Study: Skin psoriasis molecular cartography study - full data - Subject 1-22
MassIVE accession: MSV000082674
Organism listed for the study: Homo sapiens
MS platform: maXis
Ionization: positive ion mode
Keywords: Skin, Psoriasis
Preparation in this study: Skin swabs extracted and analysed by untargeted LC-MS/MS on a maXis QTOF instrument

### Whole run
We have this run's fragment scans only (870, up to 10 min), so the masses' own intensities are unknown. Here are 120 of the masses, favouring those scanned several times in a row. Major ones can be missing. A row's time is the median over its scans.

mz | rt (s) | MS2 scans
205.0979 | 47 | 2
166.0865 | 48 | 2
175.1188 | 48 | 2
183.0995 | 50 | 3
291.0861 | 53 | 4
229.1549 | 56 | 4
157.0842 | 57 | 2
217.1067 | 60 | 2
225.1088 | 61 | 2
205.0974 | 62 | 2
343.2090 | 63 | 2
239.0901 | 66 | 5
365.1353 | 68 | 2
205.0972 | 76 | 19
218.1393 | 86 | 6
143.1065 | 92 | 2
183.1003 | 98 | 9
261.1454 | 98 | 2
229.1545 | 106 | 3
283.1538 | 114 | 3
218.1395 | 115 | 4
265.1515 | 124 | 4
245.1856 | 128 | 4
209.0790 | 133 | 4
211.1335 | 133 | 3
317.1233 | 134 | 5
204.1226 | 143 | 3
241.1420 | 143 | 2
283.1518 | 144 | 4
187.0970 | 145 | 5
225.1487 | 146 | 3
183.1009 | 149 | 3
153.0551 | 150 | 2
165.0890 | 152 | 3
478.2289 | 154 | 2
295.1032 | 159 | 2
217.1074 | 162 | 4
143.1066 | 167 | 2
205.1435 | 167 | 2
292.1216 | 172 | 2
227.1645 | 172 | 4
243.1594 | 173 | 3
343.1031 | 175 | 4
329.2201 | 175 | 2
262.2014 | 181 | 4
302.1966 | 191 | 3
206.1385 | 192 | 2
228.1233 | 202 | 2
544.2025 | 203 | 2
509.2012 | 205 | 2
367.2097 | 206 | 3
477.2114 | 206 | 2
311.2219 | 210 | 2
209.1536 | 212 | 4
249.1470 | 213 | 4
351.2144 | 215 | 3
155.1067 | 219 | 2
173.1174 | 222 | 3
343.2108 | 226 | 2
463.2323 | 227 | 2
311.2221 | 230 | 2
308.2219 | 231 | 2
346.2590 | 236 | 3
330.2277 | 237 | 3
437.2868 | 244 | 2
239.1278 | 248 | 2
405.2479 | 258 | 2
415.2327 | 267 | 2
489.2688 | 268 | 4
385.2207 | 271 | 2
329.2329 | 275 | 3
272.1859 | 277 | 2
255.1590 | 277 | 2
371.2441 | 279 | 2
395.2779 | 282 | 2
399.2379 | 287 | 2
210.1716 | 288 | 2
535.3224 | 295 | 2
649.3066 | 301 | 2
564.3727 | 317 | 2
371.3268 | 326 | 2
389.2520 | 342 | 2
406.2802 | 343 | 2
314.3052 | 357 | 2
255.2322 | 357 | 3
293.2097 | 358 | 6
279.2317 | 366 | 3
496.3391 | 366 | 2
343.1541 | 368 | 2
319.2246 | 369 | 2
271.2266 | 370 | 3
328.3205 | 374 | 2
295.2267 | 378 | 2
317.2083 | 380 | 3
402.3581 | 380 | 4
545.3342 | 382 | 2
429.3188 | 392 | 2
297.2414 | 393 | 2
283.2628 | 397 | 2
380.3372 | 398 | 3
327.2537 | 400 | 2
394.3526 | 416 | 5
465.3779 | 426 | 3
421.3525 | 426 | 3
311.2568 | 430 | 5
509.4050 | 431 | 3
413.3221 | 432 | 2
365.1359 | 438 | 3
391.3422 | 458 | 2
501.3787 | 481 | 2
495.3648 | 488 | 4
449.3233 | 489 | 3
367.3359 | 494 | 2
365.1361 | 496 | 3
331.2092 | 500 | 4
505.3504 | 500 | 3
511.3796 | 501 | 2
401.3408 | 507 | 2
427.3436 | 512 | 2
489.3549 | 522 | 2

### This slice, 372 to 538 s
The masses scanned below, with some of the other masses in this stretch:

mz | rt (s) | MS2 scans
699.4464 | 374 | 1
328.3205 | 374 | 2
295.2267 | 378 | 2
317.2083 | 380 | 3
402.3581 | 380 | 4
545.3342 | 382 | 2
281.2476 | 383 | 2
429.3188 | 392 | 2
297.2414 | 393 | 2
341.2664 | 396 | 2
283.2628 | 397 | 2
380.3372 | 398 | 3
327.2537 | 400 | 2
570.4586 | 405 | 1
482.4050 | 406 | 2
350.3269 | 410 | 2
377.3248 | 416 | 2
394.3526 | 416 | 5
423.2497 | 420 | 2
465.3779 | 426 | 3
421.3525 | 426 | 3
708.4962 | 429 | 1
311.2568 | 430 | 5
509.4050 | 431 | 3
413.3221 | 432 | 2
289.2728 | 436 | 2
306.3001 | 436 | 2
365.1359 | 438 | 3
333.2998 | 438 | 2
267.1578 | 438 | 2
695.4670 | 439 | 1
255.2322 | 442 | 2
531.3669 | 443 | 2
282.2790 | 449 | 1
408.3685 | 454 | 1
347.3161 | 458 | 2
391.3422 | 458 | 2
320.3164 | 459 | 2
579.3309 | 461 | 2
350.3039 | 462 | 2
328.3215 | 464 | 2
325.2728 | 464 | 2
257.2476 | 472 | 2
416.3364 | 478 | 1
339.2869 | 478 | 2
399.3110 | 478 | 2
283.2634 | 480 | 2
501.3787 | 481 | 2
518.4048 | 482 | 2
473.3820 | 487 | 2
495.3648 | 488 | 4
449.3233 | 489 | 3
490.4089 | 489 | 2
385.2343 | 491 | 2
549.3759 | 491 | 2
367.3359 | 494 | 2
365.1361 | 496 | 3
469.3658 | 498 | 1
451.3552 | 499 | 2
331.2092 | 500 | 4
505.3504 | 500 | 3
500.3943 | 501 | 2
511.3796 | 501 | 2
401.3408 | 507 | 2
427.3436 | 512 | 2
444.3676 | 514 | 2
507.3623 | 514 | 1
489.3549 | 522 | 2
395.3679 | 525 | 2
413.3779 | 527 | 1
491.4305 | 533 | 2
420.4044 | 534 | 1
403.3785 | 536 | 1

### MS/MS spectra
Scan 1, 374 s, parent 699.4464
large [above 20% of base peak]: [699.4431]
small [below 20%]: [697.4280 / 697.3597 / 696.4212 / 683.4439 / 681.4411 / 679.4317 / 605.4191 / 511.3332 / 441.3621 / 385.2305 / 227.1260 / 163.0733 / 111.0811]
Fragments with one fitting formula: 111.0811 C7H11O+. No confident formula. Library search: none.

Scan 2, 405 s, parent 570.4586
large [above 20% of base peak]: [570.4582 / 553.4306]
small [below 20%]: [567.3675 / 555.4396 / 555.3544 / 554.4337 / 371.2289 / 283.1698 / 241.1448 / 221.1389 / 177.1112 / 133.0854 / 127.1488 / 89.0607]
Ion C29H64NO9+, likely [M+NH4]+ of C29H60O9; structure open. Confidence 0.92. Likely class: Organooxygen compounds.
Candidates for C29H60O9 [M+NH4]+, with the chance of each:
- CCCCCCCCCCCCCOCCOCCOCCOCCOCCOCCOCCOCCO (0.33)
- CC(C)CCCCCCCCCCOCCOCCOCCOCCOCCOCCOCCOCCO (0.07)
- none of these (0.60)
Annotated peaks:
- 89.0607: C4H9O2+
- 127.1488: C9H19+
- 133.0854: C6H13O3+
- 177.1112: C8H17O4+
- 221.1389: C10H21O5+
- 241.1448: C13H21O4+
- 371.2289: C16H35O9+
- 553.4306: C29H61O9+ loss of NH3
- 570.4582: precursor

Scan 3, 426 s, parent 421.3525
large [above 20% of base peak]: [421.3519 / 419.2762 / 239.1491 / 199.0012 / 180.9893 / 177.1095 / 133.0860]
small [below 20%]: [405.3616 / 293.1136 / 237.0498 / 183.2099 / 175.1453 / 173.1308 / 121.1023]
Ion formula probably C23H49O6+.

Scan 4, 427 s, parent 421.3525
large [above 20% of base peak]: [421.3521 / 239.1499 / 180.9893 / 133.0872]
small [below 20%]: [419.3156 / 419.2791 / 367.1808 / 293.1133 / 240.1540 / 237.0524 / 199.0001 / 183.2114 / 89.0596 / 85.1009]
Ion C23H49O6+, likely [M+H]+ of C23H48O6; structure open.

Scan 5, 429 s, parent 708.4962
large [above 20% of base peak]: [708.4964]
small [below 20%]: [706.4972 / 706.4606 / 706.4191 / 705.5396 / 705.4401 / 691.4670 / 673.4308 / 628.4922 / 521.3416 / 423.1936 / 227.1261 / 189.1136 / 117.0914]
Mass differences fit NH3 to 691.4670. No confident formula. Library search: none.

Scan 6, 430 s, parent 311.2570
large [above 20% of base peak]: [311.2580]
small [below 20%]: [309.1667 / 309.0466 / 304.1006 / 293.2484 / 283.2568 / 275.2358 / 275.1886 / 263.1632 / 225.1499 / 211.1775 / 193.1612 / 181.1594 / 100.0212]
Ion formula probably C19H35O3+.

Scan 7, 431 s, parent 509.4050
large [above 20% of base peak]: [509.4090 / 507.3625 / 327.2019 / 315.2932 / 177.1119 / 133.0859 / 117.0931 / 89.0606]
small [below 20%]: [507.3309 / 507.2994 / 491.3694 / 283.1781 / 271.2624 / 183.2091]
Ion formula probably C27H57O8+. Confidence 0.82. Likely class: Organooxygen compounds.
Candidates for C27H56O8 [M+H]+, with the chance of each:
- CCCCCCCC(CCCCC)OCCOCCOCCOCCOCCOCCOCCO (0.07)
- CC(C)CCCCCCCCCCOCCOCCOCCOCCOCCOCCOCCO (0.07)
- CCCCCCCCCCCCCOCCOCCOCCOCCOCCOCCOCCO (0.06)
- CCCCCCCCC(CCCC)OCCOCCOCCOCCOCCOCCOCCO (0.04)
- CCCCCCCCCCCCC(COCCOCCOCCOCCOCCOCCO)OC (0.04)
- none of these (0.72)
Annotated peaks:
- 271.2624: C17H35O2+
- 327.2019: C14H31O8+
- 509.4090: precursor

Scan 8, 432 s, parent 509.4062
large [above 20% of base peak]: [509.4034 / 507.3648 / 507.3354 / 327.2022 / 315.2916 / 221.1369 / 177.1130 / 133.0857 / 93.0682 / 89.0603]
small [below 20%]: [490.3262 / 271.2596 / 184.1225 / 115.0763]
Ion formula probably C27H57O8+. This scan alone may not settle the call. Confidence 0.80.
Candidates for C27H56O8 [M+H]+, with the chance of each:
- CCCCCCCCCCCCCOCCOCCOCCOCCOCCOCCOCCO (0.04)
- CCCCCCCC(CCCCC)OCCOCCOCCOCCOCCOCCOCCO (0.03)
- CCCCCCCCCCCCC(COCCOCCOCCOCCOCCOCCO)OC (0.03)
- CCCCCCCCC(CCCC)OCCOCCOCCOCCOCCOCCOCCO (0.03)
- CC(C)CCCCCCCCCCOCCOCCOCCOCCOCCOCCOCCO (0.03)
- none of these (0.84)
Annotated peaks:
- 115.0763: C6H11O2+
- 315.2916: C19H39O3+
- 327.2022: C14H31O8+
- 509.4034: precursor

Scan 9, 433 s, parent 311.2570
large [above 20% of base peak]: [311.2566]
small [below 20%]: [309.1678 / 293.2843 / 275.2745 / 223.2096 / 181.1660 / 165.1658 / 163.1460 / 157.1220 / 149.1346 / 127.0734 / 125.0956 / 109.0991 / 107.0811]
Ion formula probably C19H35O3+. This scan alone may not settle the call.

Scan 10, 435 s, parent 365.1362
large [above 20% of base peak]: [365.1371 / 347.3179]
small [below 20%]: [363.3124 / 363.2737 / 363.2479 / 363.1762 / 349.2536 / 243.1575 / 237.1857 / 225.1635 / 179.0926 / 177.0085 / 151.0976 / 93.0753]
No confident formula. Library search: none.

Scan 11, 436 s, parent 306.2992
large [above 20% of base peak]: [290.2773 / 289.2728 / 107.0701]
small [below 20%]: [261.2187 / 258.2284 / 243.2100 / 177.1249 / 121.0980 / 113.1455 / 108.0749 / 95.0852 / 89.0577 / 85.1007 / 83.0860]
Ion formula probably C17H40NO3+. Another ion of the same compound would help confirm this. Confidence 0.75.
Annotated peaks:
- 83.0860: C6H11+
- 95.0852: C7H11+
- 107.0701: C4H11O3+
- 289.2728: C17H37O3+ loss of NH3

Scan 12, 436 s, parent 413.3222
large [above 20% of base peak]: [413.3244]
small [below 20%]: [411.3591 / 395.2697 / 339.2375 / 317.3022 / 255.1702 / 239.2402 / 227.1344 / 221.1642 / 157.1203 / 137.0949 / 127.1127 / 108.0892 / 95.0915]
Ion formula probably C22H46NaO5+. Another ion of the same compound would help confirm this.

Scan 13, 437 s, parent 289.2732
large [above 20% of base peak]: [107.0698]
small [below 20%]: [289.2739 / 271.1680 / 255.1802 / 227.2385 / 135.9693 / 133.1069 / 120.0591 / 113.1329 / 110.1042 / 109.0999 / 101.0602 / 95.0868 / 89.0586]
Ion C17H37O3+, likely [M+H]+ of C17H36O3; structure open. Confidence 0.70.
Candidates for C17H36O3 [M+H]+, with the chance of each:
- 5-butoxyperoxytridecane, CCCCCCCCC(CCCC)OOOCCCC (0.05)
- 2-(2-tridecan-5-yloxyethoxy)ethanol, CCCCCCCCC(CCCC)OCCOCCO (0.04)
- 2-(2-tridecan-6-yloxyethoxy)ethanol, CCCCCCCC(CCCCC)OCCOCCO (0.04)
- 2-(2-tridecan-3-yloxyethoxy)ethanol, CCCCCCCCCCC(CC)OCCOCCO (0.04)
- none of these (0.83)
Annotated peaks:
- 101.0602: C5H9O2+
- 107.0698: C4H11O3+
- 113.1329: C8H17+
- 227.2385: C15H31O+ loss of C2H6O2
- 289.2739: precursor

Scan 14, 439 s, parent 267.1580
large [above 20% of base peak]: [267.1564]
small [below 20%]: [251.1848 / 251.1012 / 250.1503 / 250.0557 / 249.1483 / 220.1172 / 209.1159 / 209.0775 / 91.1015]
Ion formula probably C13H24NaO4+. This scan alone may not settle the call.

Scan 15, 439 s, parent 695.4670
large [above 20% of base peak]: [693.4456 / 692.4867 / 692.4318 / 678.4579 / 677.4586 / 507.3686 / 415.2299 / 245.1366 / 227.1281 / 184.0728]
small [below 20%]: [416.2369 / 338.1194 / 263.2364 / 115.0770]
Mass differences fit H2O to 677.4586. Tentative formulas, best first: C39H68O8P+, score 0.49. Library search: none.

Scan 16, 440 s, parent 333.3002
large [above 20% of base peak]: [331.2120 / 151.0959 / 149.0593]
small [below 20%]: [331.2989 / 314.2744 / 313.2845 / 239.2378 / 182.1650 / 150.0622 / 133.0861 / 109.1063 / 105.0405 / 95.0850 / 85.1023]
Ion formula probably C19H41O4+. This scan alone may not settle the call.

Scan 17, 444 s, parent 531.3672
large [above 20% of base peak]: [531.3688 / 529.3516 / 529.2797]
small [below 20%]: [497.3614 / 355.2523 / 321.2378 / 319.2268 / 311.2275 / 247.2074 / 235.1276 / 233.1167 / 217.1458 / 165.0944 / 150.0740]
No confident formula. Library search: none.

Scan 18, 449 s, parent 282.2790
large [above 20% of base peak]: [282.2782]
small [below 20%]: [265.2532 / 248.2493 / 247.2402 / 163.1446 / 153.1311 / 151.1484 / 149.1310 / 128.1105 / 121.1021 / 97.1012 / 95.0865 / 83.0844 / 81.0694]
Composition C18H36NO+; not identified further. Confidence 1.00.
Annotated peaks:
- 81.0694: C6H9+
- 83.0844: C6H11+
- 95.0865: C7H11+
- 97.1012: C7H13+
- 121.1021: C9H13+
- 151.1484: C11H19+
- 247.2402: C18H31+ loss of H2O + NH3
- 265.2532: C18H33O+ loss of NH3
- 282.2782: precursor

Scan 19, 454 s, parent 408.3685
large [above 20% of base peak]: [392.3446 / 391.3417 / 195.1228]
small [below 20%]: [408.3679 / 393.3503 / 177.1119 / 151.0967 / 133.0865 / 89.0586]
[M+NH4]+ of C22H46O5; a weak lead is 2-[2-[2-(2-tetradecoxyethoxy)ethoxy]ethoxy]ethanol, CCCCCCCCCCCCCCOCCOCCOCCOCCO or something close to it. Confidence 0.62. Likely class: Organooxygen compounds.
Annotated peaks:
- 195.1228: C8H19O5+
- 391.3417: C22H47O5+ loss of NH3
- 408.3679: precursor

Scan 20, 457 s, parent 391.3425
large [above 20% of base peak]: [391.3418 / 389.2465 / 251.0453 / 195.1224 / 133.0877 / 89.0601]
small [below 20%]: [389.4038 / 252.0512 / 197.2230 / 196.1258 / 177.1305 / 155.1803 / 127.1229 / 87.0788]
Comes out with scan 19, and together they fit one molecule, C22H46O5, as [M+NH4]+ there and [M+H]+ here. That would make the ion C22H47O5+.

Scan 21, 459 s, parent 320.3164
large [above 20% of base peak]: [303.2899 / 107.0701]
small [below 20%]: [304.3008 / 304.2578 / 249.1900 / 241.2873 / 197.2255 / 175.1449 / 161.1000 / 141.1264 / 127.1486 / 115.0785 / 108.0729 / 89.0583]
[M+NH4]+ of C18H38O3; a weak lead is 2-(2-tetradecoxyethoxy)ethanol, CCCCCCCCCCCCCCOCCOCCO or something close to it. This scan alone may not settle the call. Confidence 0.56.
Annotated peaks:
- 107.0701: C4H11O3+
- 127.1486: C9H19+
- 141.1264: C9H17O+
- 303.2899: C18H39O3+ loss of NH3

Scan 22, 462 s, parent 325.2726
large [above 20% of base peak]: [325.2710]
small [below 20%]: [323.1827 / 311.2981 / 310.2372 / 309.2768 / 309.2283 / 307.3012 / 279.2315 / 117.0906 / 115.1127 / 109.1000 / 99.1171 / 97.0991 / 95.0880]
Appears at about the same time as scan 21, and together they fit one molecule, C18H38O3, as [M+NH4]+ there and [M+Na]+ here. Going by this scan only: Ion formula probably C20H37O3+.

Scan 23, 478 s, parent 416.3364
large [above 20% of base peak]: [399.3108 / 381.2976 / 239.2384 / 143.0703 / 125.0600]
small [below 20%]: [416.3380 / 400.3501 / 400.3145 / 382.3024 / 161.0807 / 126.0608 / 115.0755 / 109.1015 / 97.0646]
Composition C23H46NO5+; not identified further. Confidence 1.00.
Annotated peaks:
- 97.0646: C6H9O+
- 109.1015: C8H13+
- 115.0755: C6H11O2+
- 125.0600: C7H9O2+
- 143.0703: C7H11O3+
- 161.0807: C7H13O4+
- 239.2384: C16H31O+
- 381.2976: C23H41O4+ loss of H2O + NH3
- 399.3108: C23H43O5+ loss of NH3
- 416.3380: precursor

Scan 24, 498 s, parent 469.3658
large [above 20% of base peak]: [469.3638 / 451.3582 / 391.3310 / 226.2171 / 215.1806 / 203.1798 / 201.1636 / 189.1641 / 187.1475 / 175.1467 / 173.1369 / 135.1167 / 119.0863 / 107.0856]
Composition C31H49O3+; not identified further. Confidence 0.99.
Candidates for C31H48O3 [M+H]+, with the chance of each:
- methyl betulonate, C=C(C)C1CCC2(C(=O)OC)CCC3(C)C(CCC4C5(C)CCC(=O)C(C)(C)C5CCC43C)C12 (0.10)
- COC(=O)C12CCC(C)(C)CC1C1=CCC3C4(C)CC=CC(C)(C)C4CCC3(C)C1(C)CC2O (0.04)
- none of these (0.86)
Annotated peaks:
- 107.0856: C8H11+
- 119.0863: C9H11+
- 135.1167: C10H15+
- 175.1467: C13H19+
- 187.1475: C14H19+
- 189.1641: C14H21+
- 201.1636: C15H21+
- 203.1798: C15H23+
- 215.1806: C16H23+
- 451.3582: C31H47O2+ loss of H2O
- 469.3638: precursor

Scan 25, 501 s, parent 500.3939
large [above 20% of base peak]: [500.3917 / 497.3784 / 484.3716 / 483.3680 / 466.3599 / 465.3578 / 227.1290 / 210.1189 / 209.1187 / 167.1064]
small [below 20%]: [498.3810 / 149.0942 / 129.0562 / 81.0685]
Ion C28H54NO6+, likely [M+NH4]+ of C28H50O6; structure open. Confidence 0.97.
Annotated peaks:
- 167.1064: C10H15O2+
- 209.1187: C12H17O3+
- 227.1290: C12H19O4+
- 465.3578: C28H49O5+ loss of H2O + NH3
- 483.3680: C28H51O6+ loss of NH3
- 500.3917: precursor

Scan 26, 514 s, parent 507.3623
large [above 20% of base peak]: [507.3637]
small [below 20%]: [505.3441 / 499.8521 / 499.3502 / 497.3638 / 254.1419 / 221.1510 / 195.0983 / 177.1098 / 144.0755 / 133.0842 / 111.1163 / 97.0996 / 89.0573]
Fragments with one fitting formula: 144.0755 C5H10N3O2+, 111.1163 C8H15+. No confident formula. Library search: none.

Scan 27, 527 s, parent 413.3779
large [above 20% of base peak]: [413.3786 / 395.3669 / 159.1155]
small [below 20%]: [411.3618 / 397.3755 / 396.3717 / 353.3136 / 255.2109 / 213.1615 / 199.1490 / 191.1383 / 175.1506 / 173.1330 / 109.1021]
Composition C29H49O+; not identified further. Confidence 1.00. Likely class: Steroids and steroid derivatives.
Candidates, with the chance of each:
- 24-Methylenelophenol, C=C(CCC(C)C1CCC2C3=CCC4C(C)C(O)CCC4(C)C3CCC21C)C(C)C as [M+H]+ (0.11)
- Ikshusterol, CCC(CCC(C)C1CCC2C3C(O)C=C4CC(O)CCC4(C)C3CCC12C)C(C)C as [M+H-H2O]+ (0.11)
- CCC(CCC(C)C1CCC2C3C=CC4(O)CC=CCC4(C)C3CCC12C)C(C)C as [M+H]+ (0.03)
- none of these (0.75)
Annotated peaks:
- 109.1021: C8H13+
- 159.1155: C12H15+
- 173.1330: C13H17+
- 199.1490: C15H19+
- 255.2109: C19H27+
- 395.3669: C29H47+ loss of H2O
- 413.3786: precursor

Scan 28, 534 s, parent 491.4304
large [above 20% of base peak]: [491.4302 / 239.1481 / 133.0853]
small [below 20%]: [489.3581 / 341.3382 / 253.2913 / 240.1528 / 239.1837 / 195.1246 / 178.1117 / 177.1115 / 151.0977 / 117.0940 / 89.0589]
Ion C28H59O6+, likely [M+H]+ of C28H58O6; structure open. Confidence 0.92. Likely class: Organooxygen compounds.
Candidates for C28H58O6 [M+H]+, with the chance of each:
- 2-[2-[2-[2-(2-octadecoxyethoxy)ethoxy]ethoxy]ethoxy]ethanol, CCCCCCCCCCCCCCCCCCOCCOCCOCCOCCOCCO (0.46)
- none of these (0.54)
Annotated peaks:
- 239.1481: C10H23O6+
- 491.4302: precursor

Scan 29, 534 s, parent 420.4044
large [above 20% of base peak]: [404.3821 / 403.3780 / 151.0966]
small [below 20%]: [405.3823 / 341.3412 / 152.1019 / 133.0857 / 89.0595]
[M+NH4]+ of C24H50O4; a weak lead is 2-[2-(2-octadecoxyethoxy)ethoxy]ethanol, CCCCCCCCCCCCCCCCCCOCCOCCOCCO or something close to it. Confidence 0.51.
Candidates for C24H50O4 [M+NH4]+, with the chance of each:
- 2-[2-(2-octadecoxyethoxy)ethoxy]ethanol, CCCCCCCCCCCCCCCCCCOCCOCCOCCO (0.40)
- CC(C)CCCCCCCCCCCCCCCOCCOCCOCCO (in silico) (0.03)
- none of these (0.57)
Annotated peaks:
- 151.0966: C6H15O4+
- 403.3780: C24H51O4+ loss of NH3

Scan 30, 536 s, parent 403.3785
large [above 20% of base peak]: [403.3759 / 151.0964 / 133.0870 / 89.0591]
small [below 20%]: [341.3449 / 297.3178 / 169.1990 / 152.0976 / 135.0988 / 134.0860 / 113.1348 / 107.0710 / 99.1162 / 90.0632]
Comes out with scan 29, and the two masses fit one molecule, C24H50O4, as [M+NH4]+ there and [M+H]+ here. That would make the ion C24H51O4+.
Candidates for C24H50O4 [M+H]+, with the chance of each:
- 2-[2-(2-octadecoxyethoxy)ethoxy]ethanol, CCCCCCCCCCCCCCCCCCOCCOCCOCCO (0.53)
- none of these (0.47)
Annotated peaks:
- 107.0710: C4H11O3+
- 151.0964: C6H15O4+
- 403.3759: precursor

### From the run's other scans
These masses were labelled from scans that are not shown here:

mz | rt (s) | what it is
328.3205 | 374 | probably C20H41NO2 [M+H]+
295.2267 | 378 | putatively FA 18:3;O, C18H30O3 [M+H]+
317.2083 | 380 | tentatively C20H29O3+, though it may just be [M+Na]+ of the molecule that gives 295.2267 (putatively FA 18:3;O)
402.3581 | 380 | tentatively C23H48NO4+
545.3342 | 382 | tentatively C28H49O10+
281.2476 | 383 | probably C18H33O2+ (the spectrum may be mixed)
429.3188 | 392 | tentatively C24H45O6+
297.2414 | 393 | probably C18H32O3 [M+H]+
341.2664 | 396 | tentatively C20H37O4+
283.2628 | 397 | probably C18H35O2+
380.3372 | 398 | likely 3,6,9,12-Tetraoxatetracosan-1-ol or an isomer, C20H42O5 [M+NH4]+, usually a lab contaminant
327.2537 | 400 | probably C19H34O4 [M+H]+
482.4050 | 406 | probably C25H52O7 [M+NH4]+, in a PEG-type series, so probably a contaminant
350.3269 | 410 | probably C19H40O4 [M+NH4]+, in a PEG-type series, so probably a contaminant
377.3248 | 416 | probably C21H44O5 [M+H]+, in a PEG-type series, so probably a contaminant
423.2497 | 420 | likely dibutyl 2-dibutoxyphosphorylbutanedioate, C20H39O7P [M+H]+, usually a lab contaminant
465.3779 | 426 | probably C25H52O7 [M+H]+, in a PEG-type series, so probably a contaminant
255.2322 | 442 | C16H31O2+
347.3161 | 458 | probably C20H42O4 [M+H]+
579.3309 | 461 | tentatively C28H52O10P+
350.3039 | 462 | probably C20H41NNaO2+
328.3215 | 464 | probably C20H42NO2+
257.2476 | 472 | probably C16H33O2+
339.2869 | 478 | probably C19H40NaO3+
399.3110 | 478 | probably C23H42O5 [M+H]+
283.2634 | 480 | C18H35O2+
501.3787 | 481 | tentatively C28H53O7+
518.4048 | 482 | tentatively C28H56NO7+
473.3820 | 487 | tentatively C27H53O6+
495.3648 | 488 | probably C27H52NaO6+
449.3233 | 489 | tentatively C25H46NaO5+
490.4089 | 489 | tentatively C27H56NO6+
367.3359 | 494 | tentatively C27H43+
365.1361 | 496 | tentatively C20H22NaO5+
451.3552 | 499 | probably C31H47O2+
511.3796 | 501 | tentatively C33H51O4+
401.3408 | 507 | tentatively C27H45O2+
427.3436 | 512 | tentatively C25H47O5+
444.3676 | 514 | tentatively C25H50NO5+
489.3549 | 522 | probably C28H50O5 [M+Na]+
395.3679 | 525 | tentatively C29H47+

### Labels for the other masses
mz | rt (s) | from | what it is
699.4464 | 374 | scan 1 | unassigned
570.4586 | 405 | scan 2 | probably C29H60O9 [M+NH4]+, in a PEG-type series, so probably a contaminant
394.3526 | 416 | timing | probably [M+NH4]+ of the molecule that gives 377.3248 (C21H44O5), in a PEG-type series, so probably a contaminant
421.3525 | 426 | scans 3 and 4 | probably C23H48O6 [M+H]+, in a PEG-type series, so probably a contaminant
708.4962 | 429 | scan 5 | unassigned
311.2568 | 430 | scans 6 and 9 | tentatively C19H35O3+
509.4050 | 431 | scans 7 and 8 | tentatively C27H57O8+, in a PEG-type series, so probably a contaminant
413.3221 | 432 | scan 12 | tentatively C22H46NaO5+
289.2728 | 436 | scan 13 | probably C17H36O3 [M+H]+
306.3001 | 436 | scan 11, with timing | probably [M+NH4]+ of the molecule that gives 289.2728 (C17H36O3)
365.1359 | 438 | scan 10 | unassigned
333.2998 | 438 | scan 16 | tentatively C19H41O4+
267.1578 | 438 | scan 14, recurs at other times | tentatively C13H24NaO4+ (perhaps background, or a peak's tail)
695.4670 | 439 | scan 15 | unassigned
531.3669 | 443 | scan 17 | unassigned
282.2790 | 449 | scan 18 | C18H36NO+
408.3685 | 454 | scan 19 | tentatively 2-[2-[2-(2-tetradecoxyethoxy)ethoxy]ethoxy]ethanol or an isomer, C22H46O5 [M+NH4]+, usually a lab contaminant
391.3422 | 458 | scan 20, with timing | probably [M+H]+ of the molecule that gives 408.3685 (C22H46O5), usually a lab contaminant
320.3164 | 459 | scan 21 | tentatively 2-(2-tetradecoxyethoxy)ethanol or an isomer, C18H38O3 [M+NH4]+, usually a lab contaminant
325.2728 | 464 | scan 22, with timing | tentatively C20H37O3+, though it may just be [M+Na]+ of the molecule that gives 320.3164 (tentatively 2-(2-tetradecoxyethoxy)ethanol or an isomer), usually a lab contaminant
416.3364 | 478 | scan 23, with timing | probably [M+NH4]+ of the molecule that gives 399.3110 (C23H42O5)
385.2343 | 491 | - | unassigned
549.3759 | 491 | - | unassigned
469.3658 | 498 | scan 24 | C31H49O3+
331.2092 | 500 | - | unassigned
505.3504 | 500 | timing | probably [M+Na]+ of the molecule that gives 500.3943 (C28H50O6)
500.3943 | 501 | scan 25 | probably C28H50O6 [M+NH4]+
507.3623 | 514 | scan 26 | unassigned
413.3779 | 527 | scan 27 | C29H49O+
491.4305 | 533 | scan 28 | probably C28H58O6 [M+H]+
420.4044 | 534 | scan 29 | tentatively 2-[2-(2-octadecoxyethoxy)ethoxy]ethanol or an isomer, C24H50O4 [M+NH4]+, usually a lab contaminant
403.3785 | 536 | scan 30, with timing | probably [M+H]+ of the molecule that gives 420.4044 (tentatively 2-[2-(2-octadecoxyethoxy)ethoxy]ethanol or an isomer), usually a lab contaminant

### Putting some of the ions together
- At 416 s, 2 masses probably come from one molecule, C21H44O5, in a PEG-type series, so probably a contaminant: 377.3248 [M+H]+ and 394.3526 [M+NH4]+.
- At 436 s, 2 masses probably come from one molecule, C17H36O3: 289.2728 [M+H]+ and 306.3001 [M+NH4]+.
- At 454 s, 2 masses probably come from one molecule, tentatively 2-[2-[2-(2-tetradecoxyethoxy)ethoxy]ethoxy]ethanol or an isomer (C22H46O5), usually a lab contaminant: 408.3685 [M+NH4]+ and 391.3422 [M+H]+.
- At 478 s, 2 masses probably come from one molecule, C23H42O5: 399.3110 [M+H]+ and 416.3364 [M+NH4]+.
- At 501 s, 2 masses probably come from one molecule, C28H50O6: 500.3943 [M+NH4]+ and 505.3504 [M+Na]+.
- At 534 s, 2 masses probably come from one molecule, tentatively 2-[2-(2-octadecoxyethoxy)ethoxy]ethanol or an isomer (C24H50O4), usually a lab contaminant: 420.4044 [M+NH4]+ and 403.3785 [M+H]+.